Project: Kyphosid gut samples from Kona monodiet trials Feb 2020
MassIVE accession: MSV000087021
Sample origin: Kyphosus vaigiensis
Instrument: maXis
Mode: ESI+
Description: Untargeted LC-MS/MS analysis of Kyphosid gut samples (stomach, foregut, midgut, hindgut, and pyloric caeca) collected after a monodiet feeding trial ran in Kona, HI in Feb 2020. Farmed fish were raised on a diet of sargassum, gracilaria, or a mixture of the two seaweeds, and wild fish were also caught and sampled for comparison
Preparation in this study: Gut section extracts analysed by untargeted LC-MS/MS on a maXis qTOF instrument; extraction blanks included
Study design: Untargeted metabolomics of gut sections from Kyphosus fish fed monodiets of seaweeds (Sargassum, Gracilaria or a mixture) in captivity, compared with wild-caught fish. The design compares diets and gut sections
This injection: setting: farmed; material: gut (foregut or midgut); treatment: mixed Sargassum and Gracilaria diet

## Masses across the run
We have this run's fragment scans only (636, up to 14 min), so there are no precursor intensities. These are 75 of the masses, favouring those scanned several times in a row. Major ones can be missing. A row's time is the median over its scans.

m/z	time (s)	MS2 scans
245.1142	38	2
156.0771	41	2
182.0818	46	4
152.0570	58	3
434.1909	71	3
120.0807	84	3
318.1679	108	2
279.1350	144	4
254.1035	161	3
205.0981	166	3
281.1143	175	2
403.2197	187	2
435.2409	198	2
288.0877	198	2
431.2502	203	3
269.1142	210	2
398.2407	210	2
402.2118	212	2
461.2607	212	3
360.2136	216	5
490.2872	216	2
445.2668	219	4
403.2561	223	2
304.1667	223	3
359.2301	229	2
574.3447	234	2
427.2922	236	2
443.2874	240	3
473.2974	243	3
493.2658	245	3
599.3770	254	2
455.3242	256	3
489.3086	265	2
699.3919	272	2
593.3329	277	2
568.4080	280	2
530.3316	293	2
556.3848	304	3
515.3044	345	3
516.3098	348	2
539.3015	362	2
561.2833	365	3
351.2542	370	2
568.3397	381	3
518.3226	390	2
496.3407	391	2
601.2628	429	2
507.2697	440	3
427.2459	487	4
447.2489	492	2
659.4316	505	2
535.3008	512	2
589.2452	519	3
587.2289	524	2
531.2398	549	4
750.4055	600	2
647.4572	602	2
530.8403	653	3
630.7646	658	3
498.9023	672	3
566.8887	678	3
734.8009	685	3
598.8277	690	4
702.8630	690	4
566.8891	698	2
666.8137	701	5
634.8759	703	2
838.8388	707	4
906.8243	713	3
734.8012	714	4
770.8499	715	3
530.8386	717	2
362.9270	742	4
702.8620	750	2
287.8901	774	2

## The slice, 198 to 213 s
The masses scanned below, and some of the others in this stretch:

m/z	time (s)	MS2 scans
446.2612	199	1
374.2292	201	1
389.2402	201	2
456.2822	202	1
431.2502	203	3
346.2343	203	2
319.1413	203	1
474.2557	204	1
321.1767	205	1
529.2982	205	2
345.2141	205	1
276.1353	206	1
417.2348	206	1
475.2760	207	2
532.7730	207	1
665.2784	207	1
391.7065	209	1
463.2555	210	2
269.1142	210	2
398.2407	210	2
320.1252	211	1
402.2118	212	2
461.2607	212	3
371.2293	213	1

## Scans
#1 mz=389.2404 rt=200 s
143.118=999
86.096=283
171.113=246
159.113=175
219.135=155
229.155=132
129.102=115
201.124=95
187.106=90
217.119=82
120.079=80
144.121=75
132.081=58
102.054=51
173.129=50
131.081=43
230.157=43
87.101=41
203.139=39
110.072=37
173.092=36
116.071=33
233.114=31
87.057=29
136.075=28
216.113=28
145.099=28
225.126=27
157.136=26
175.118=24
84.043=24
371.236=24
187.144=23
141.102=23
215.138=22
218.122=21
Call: Ion C17H33N4O6+, likely [M+H]+ of C17H32N4O6; structure open. Confidence 0.93.
Peak formulas, by exact mass:
86.096 C5H12N+
102.054 C4H8NO2+
129.102 C6H13N2O+
131.081 C5H11N2O2+
132.081 C9H10N+
143.118 C7H15N2O+
159.113 C7H15N2O2+
171.113 C8H15N2O2+
173.129 C8H17N2O2+
201.124 C9H17N2O3+
217.119 C9H17N2O4+
219.135 C9H19N2O4+
229.155 C11H21N2O3+

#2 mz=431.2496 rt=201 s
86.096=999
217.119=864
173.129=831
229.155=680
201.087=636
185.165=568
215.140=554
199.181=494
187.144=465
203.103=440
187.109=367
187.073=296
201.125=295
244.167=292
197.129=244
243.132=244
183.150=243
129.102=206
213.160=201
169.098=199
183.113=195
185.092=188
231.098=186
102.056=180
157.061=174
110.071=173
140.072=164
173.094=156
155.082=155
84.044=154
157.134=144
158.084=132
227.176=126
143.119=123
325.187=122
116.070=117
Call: Ion C19H35N4O7+, likely [M+H]+ of C19H34N4O7; structure open. This scan alone may not settle the call. Confidence 0.81.
Peak formulas, by exact mass:
84.044 C4H6NO+
86.096 C5H12N+
102.056 C4H8NO2+
110.071 C5H8N3+
129.102 C6H13N2O+
155.082 C7H11N2O2+
157.061 C6H9N2O3+
157.134 C8H17N2O+
158.084 C10H10N2+•
173.094 C10H11N3+•
183.113 C9H15N2O2+
183.150 C10H19N2O+
185.092 C8H13N2O3+
185.165 C10H21N2O+
187.073 C10H9N3O+•
187.144 C9H19N2O2+
197.129 C10H17N2O2+
199.181 C11H23N2O+
201.087 C8H13N2O4+
203.103 C8H15N2O4+
213.160 C11H21N2O2+
215.140 C10H19N2O3+
217.119 C9H17N2O4+
227.176 C12H23N2O2+
229.155 C11H21N2O3+
231.098 C9H15N2O5+
325.187 C15H25N4O4+

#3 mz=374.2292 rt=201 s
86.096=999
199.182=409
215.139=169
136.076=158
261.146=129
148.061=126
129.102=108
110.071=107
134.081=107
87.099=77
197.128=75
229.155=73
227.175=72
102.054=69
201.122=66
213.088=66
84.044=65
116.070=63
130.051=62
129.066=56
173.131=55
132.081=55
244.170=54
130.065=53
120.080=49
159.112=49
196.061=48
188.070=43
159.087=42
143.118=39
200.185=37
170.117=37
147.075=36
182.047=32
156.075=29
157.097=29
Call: [M+H]+ of C17H31N3O6; a weak lead is Leu-Leu-Glu, CC(C)CC(N)C(=O)NC(CC(C)C)C(=O)NC(CCC(=O)O)C(=O)O or something close to it. Confidence 0.51.
Peak formulas, by exact mass:
84.044 C4H6NO+
86.096 C5H12N+
110.071 C5H8N3+
116.070 C5H10NO2+
120.080 C8H10N+
129.066 C5H9N2O2+
129.102 C6H13N2O+
130.065 C9H8N+
132.081 C9H10N+
134.081 C5H12NO3+
136.076 C8H10NO+
148.061 C5H10NO4+
188.070 C11H10NO2+
196.061 C9H10NO4+
197.128 C10H17N2O2+
201.122 C9H17N2O3+
215.139 C10H19N2O3+
227.175 C12H23N2O2+
229.155 C11H21N2O3+
244.170 C16H22NO+
261.146 C11H21N2O5+
Ranked candidates for C17H31N3O6 [M+H]+:
Leu-Leu-Glu, CC(C)CC(N)C(=O)NC(CC(C)C)C(=O)NC(CCC(=O)O)C(=O)O: 0.25
Ile-Ile-Glu, CCC(C)C(N)C(=O)NC(C(=O)NC(CCC(=O)O)C(=O)O)C(C)CC: 0.10
Leu-Ile-Glu, CCC(C)C(NC(=O)C(N)CC(C)C)C(=O)NC(CCC(=O)O)C(=O)O: 0.08
Ile-Leu-Glu, CCC(C)C(N)C(=O)NC(CC(C)C)C(=O)NC(CCC(=O)O)C(=O)O: 0.06
Leu-Glu-Leu, CC(C)CC(N)C(=O)NC(CCC(=O)O)C(=O)NC(CC(C)C)C(=O)O: 0.03
other: 0.48

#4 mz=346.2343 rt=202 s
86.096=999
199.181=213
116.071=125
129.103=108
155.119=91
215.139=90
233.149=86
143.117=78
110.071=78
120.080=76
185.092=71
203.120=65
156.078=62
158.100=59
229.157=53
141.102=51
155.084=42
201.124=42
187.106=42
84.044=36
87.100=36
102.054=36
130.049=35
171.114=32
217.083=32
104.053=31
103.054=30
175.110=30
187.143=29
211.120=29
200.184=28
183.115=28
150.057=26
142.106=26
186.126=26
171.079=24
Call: Ion C16H32N3O5+, likely [M+H]+ of C16H31N3O5; structure open. Confidence 0.94. Class: Polypeptides.
Peak formulas, by exact mass:
86.096 C5H12N+
110.071 C5H8N3+
116.071 C5H10NO2+
120.080 C8H10N+
129.103 C6H13N2O+
141.102 C7H13N2O+
143.117 C7H15N2O+
185.092 C8H13N2O3+
199.181 C11H23N2O+
201.124 C9H17N2O3+
215.139 C10H19N2O3+
233.149 C10H21N2O4+

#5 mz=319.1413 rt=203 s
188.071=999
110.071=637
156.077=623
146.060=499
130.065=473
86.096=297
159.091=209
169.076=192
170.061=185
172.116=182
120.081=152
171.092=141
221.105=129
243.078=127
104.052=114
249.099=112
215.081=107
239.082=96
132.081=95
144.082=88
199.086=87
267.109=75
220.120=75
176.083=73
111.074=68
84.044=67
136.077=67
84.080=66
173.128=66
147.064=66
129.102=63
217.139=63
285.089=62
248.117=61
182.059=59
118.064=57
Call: Likely Asn-Trp, NC(=O)CC(N)C(=O)NC(Cc1c[nH]c2ccccc12)C(=O)O or a close isomer (C15H18N4O4, [M+H]+). Confidence 0.71.
Peak formulas, by exact mass:
84.044 C4H6NO+
84.080 C5H10N+
86.096 C5H12N+
110.071 C5H8N3+
118.064 C8H8N+
120.081 C8H10N+
129.102 C6H13N2O+
130.065 C9H8N+
132.081 C9H10N+
146.060 C9H8NO+
156.077 C6H10N3O2+
159.091 C10H11N2+
169.076 C11H9N2+
171.092 C11H11N2+
188.071 C11H10NO2+
199.086 C12H11N2O+
215.081 C12H11N2O2+
221.105 C12H15NO3+•
239.082 C14H11N2O2+
249.099 C11H13N4O3+ (C4H6O lost)
267.109 C11H15N4O4+ (C4H4 lost)

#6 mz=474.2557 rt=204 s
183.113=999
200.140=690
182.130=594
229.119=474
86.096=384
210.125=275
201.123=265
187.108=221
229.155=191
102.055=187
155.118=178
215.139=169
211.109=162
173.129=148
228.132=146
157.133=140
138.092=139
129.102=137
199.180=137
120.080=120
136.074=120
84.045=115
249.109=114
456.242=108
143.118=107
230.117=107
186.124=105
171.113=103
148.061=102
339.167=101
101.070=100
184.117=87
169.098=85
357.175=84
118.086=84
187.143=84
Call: Ion C20H36N5O8+, likely [M+H]+ of C20H35N5O8; structure open. This scan alone may not settle the call. Confidence 0.76.
Peak formulas, by exact mass:
84.045 C4H6NO+
86.096 C5H12N+
101.070 C4H9N2O+
102.055 C4H8NO2+
118.086 C5H12NO2+
129.102 C6H13N2O+
136.074 C6H8N4+•
138.092 C8H12NO+
143.118 C7H15N2O+
155.118 C8H15N2O+
157.133 C8H17N2O+
169.098 C8H13N2O2+
171.113 C8H15N2O2+
173.129 C8H17N2O2+
183.113 C9H15N2O2+
186.124 C8H16N3O2+
187.108 C8H15N2O3+
187.143 C9H19N2O2+
199.180 C11H23N2O+
200.140 C9H18N3O2+
201.123 C9H17N2O3+
210.125 C12H18O3+•
211.109 C10H15N2O3+
215.139 C10H19N2O3+
229.119 C10H17N2O4+
229.155 C11H21N2O3+
230.117 C14H16NO2+
249.109 C9H17N2O6+
339.167 C15H23N4O5+
357.175 C15H25N4O6+

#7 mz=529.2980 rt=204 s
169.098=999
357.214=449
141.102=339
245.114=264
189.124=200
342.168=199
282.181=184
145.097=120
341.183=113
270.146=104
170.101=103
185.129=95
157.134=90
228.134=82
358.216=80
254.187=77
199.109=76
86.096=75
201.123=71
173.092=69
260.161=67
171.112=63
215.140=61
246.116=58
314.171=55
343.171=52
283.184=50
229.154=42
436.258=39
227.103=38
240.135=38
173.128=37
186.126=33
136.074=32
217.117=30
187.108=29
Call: Ion formula probably C23H41N6O8+. Another ion of the same compound would help confirm this. Confidence 0.52.
Peak formulas, by exact mass:
86.096 C5H12N+
141.102 C7H13N2O+
145.097 C6H13N2O2+
157.134 C8H17N2O+
169.098 C8H13N2O2+
171.112 C8H15N2O2+
173.092 C7H13N2O3+
185.129 C9H17N2O2+
189.124 C8H17N2O3+
199.109 C9H15N2O3+
201.123 C9H17N2O3+
215.140 C10H19N2O3+
228.134 C10H18N3O3+
229.154 C11H21N2O3+
254.187 C13H24N3O2+
270.146 C12H20N3O4+
282.181 C14H24N3O3+
314.171 C14H24N3O5+
342.168 C20H24NO4+
357.214 C16H29N4O5+

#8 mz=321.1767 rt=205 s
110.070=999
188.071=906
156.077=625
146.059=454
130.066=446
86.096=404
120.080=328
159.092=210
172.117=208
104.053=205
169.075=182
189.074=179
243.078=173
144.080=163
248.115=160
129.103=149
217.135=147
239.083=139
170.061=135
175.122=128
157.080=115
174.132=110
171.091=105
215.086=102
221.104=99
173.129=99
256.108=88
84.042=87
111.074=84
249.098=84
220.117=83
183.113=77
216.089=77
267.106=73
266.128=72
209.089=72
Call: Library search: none. No confident formula. By mass alone: 130.066 C9H8N+, 129.103 C6H13N2O+, 120.080 C8H10N+, 110.070 C5H8N3+, 86.096 C5H12N+. Often a marker: 130.066 (indole methylene), 120.080 (phenylalanine immonium), 110.070 (histidine immonium); isomers are possible.

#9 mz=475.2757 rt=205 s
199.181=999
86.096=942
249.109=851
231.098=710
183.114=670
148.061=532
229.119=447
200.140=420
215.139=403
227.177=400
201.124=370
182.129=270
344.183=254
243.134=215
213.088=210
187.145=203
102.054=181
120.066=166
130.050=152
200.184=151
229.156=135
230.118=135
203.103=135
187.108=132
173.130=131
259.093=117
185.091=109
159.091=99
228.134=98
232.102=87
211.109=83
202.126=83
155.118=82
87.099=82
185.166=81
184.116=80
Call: Ion C21H39N4O8+, likely [M+H]+ of C21H38N4O8; structure open. This scan alone may not settle the call. Confidence 0.82.
Peak formulas, by exact mass:
86.096 C5H12N+
102.054 C4H8NO2+
120.066 C4H10NO3+
130.050 C5H8NO3+
148.061 C5H10NO4+
155.118 C8H15N2O+
182.129 C9H16N3O+
183.114 C9H15N2O2+
185.091 C8H13N2O3+
187.108 C8H15N2O3+
199.181 C11H23N2O+
203.103 C8H15N2O4+
213.088 C9H13N2O4+
215.139 C10H19N2O3+
228.134 C10H18N3O3+
229.119 C10H17N2O4+
229.156 C11H21N2O3+
230.118 C14H16NO2+
231.098 C9H15N2O5+
243.134 C11H19N2O4+
249.109 C9H17N2O6+
259.093 C10H15N2O6+
Ranked candidates for C21H38N4O8 [M+H]+:
CCC(C)C(N)C(=O)NC(CC(C)C)C(=O)NC(C(=O)NC(CCC(=O)O)C(=O)O)C(C)O: 0.12
CCC(C)C(N)C(=O)NC(C(=O)NC(C(=O)NC(CCC(=O)O)C(=O)O)C(C)O)C(C)CC (in silico): 0.06
other: 0.82

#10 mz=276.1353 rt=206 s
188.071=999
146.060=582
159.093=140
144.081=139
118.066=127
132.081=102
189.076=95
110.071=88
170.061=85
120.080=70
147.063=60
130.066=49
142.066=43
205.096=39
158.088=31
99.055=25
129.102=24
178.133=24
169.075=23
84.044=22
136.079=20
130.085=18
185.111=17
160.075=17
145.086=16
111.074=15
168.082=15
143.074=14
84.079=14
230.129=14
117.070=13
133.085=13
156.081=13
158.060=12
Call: Likely Alanyl-tryptophan, CC(N)C(=O)NC(Cc1c[nH]c2ccccc12)C(=O)O or a close isomer (C14H17N3O3, [M+H]+). Confidence 0.71. Class: Carboxylic acids and derivatives.
Peak formulas, by exact mass:
110.071 C5H8N3+
118.066 C8H8N+
120.080 C8H10N+
130.066 C9H8N+
132.081 C9H10N+
144.081 C10H10N+
146.060 C9H8NO+
188.071 C11H10NO2+ (C3H8N2O lost)

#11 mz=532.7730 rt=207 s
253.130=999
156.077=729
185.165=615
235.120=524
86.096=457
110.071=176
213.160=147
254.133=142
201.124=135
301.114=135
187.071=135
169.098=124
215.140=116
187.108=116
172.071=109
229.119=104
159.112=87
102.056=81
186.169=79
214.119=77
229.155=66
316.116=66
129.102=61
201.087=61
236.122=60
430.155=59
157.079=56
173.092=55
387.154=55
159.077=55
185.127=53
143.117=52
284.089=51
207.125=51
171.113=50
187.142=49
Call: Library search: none. No confident formula. By mass alone: 172.071 C6H10N3O3+, 110.071 C5H8N3+, 86.096 C5H12N+. Often a marker: 110.071 (histidine immonium), 86.096 (leucine or isoleucine immonium); isomers are possible.

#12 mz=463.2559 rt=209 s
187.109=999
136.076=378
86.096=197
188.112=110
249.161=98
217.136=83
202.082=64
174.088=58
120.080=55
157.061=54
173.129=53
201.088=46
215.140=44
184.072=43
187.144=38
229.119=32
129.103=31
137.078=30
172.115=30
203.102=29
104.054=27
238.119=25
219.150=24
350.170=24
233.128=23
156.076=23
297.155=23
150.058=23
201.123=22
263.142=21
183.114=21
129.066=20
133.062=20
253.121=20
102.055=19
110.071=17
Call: Ion formula C23H35N4O6+; adduct and structure open. Confidence 0.99. Class: Polypeptides.
Peak formulas, by exact mass:
86.096 C5H12N+
120.080 C8H10N+
136.076 C8H10NO+
157.061 C6H9N2O3+
173.129 C8H17N2O2+
184.072 C7H10N3O3+
187.109 C8H15N2O3+
201.088 C8H13N2O4+
202.082 C7H12N3O4+

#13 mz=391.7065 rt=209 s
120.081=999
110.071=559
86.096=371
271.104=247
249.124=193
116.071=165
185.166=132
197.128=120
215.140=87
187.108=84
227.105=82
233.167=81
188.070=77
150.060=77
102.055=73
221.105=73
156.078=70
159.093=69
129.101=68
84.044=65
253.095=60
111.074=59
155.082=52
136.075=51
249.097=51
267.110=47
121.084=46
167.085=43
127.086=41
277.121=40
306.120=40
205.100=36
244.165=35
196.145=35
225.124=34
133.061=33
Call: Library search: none. No confident formula. By mass alone: 120.081 C8H10N+, 116.071 C5H10NO2+, 102.055 C4H8NO2+, 86.096 C5H12N+, 84.044 C4H6NO+. Often a marker: 120.081 (phenylalanine immonium), 86.096 (leucine or isoleucine immonium); isomers are possible.

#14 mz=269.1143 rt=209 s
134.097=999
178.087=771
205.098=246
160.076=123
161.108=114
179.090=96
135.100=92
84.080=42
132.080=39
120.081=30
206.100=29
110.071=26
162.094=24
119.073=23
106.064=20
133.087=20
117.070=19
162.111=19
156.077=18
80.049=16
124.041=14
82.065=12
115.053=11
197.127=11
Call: Ion C12H17N2O5+, likely [M+H]+ of C12H16N2O5; structure open. Confidence 0.93.
Peak formulas, by exact mass:
134.097 C9H12N+
160.076 C10H10NO+
161.108 C10H13N2+
178.087 C10H12NO2+ (C2H5NO3 lost)
205.098 C11H13N2O2+ (CH2O2 + H2O lost)
Ranked candidates for C12H16N2O5 [M+H]+:
NC(CCCCn1c(C=O)ccc1C(=O)O)C(=O)O (in silico): 0.19
other: 0.81

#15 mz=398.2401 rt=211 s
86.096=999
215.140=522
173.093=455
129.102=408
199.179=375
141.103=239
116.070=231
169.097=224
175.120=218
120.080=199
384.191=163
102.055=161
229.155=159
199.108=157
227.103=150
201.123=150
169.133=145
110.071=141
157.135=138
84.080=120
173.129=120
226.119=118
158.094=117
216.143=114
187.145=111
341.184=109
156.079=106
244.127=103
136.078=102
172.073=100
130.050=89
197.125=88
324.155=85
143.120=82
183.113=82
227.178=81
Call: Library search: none. Formula candidates: C18H32N5O5+, score 0.10. By mass alone: 169.097 C8H13N2O2+, 130.050 C5H8NO3+, 120.080 C8H10N+, 116.070 C5H10NO2+, 102.055 C4H8NO2+, 86.096 C5H12N+. Often a marker: 120.080 (phenylalanine immonium), 86.096 (leucine or isoleucine immonium); isomers are possible.

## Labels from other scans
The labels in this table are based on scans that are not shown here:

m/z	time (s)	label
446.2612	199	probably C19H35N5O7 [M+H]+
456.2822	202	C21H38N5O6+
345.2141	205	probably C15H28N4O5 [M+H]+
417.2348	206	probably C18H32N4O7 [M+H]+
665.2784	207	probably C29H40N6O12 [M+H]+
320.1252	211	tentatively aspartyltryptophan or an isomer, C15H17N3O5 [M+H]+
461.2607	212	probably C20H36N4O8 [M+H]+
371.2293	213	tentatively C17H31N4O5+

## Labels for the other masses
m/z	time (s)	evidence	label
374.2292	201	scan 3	tentatively Leu-Leu-Glu or an isomer, C17H31N3O6 [M+H]+
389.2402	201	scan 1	probably C17H32N4O6 [M+H]+
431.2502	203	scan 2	probably C19H34N4O7 [M+H]+
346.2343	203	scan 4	probably C16H31N3O5 [M+H]+
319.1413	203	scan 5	likely Asn-Trp or an isomer, C15H18N4O4 [M+H]+
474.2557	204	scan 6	probably C20H35N5O8 [M+H]+
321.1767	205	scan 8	unknown
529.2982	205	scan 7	tentatively C23H41N6O8+
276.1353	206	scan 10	likely Alanyl-tryptophan or an isomer, C14H17N3O3 [M+H]+
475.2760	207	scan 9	probably C21H38N4O8 [M+H]+
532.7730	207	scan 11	unknown
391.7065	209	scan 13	unknown
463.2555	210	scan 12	C23H35N4O6+
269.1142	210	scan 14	probably C12H16N2O5 [M+H]+
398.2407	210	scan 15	unknown
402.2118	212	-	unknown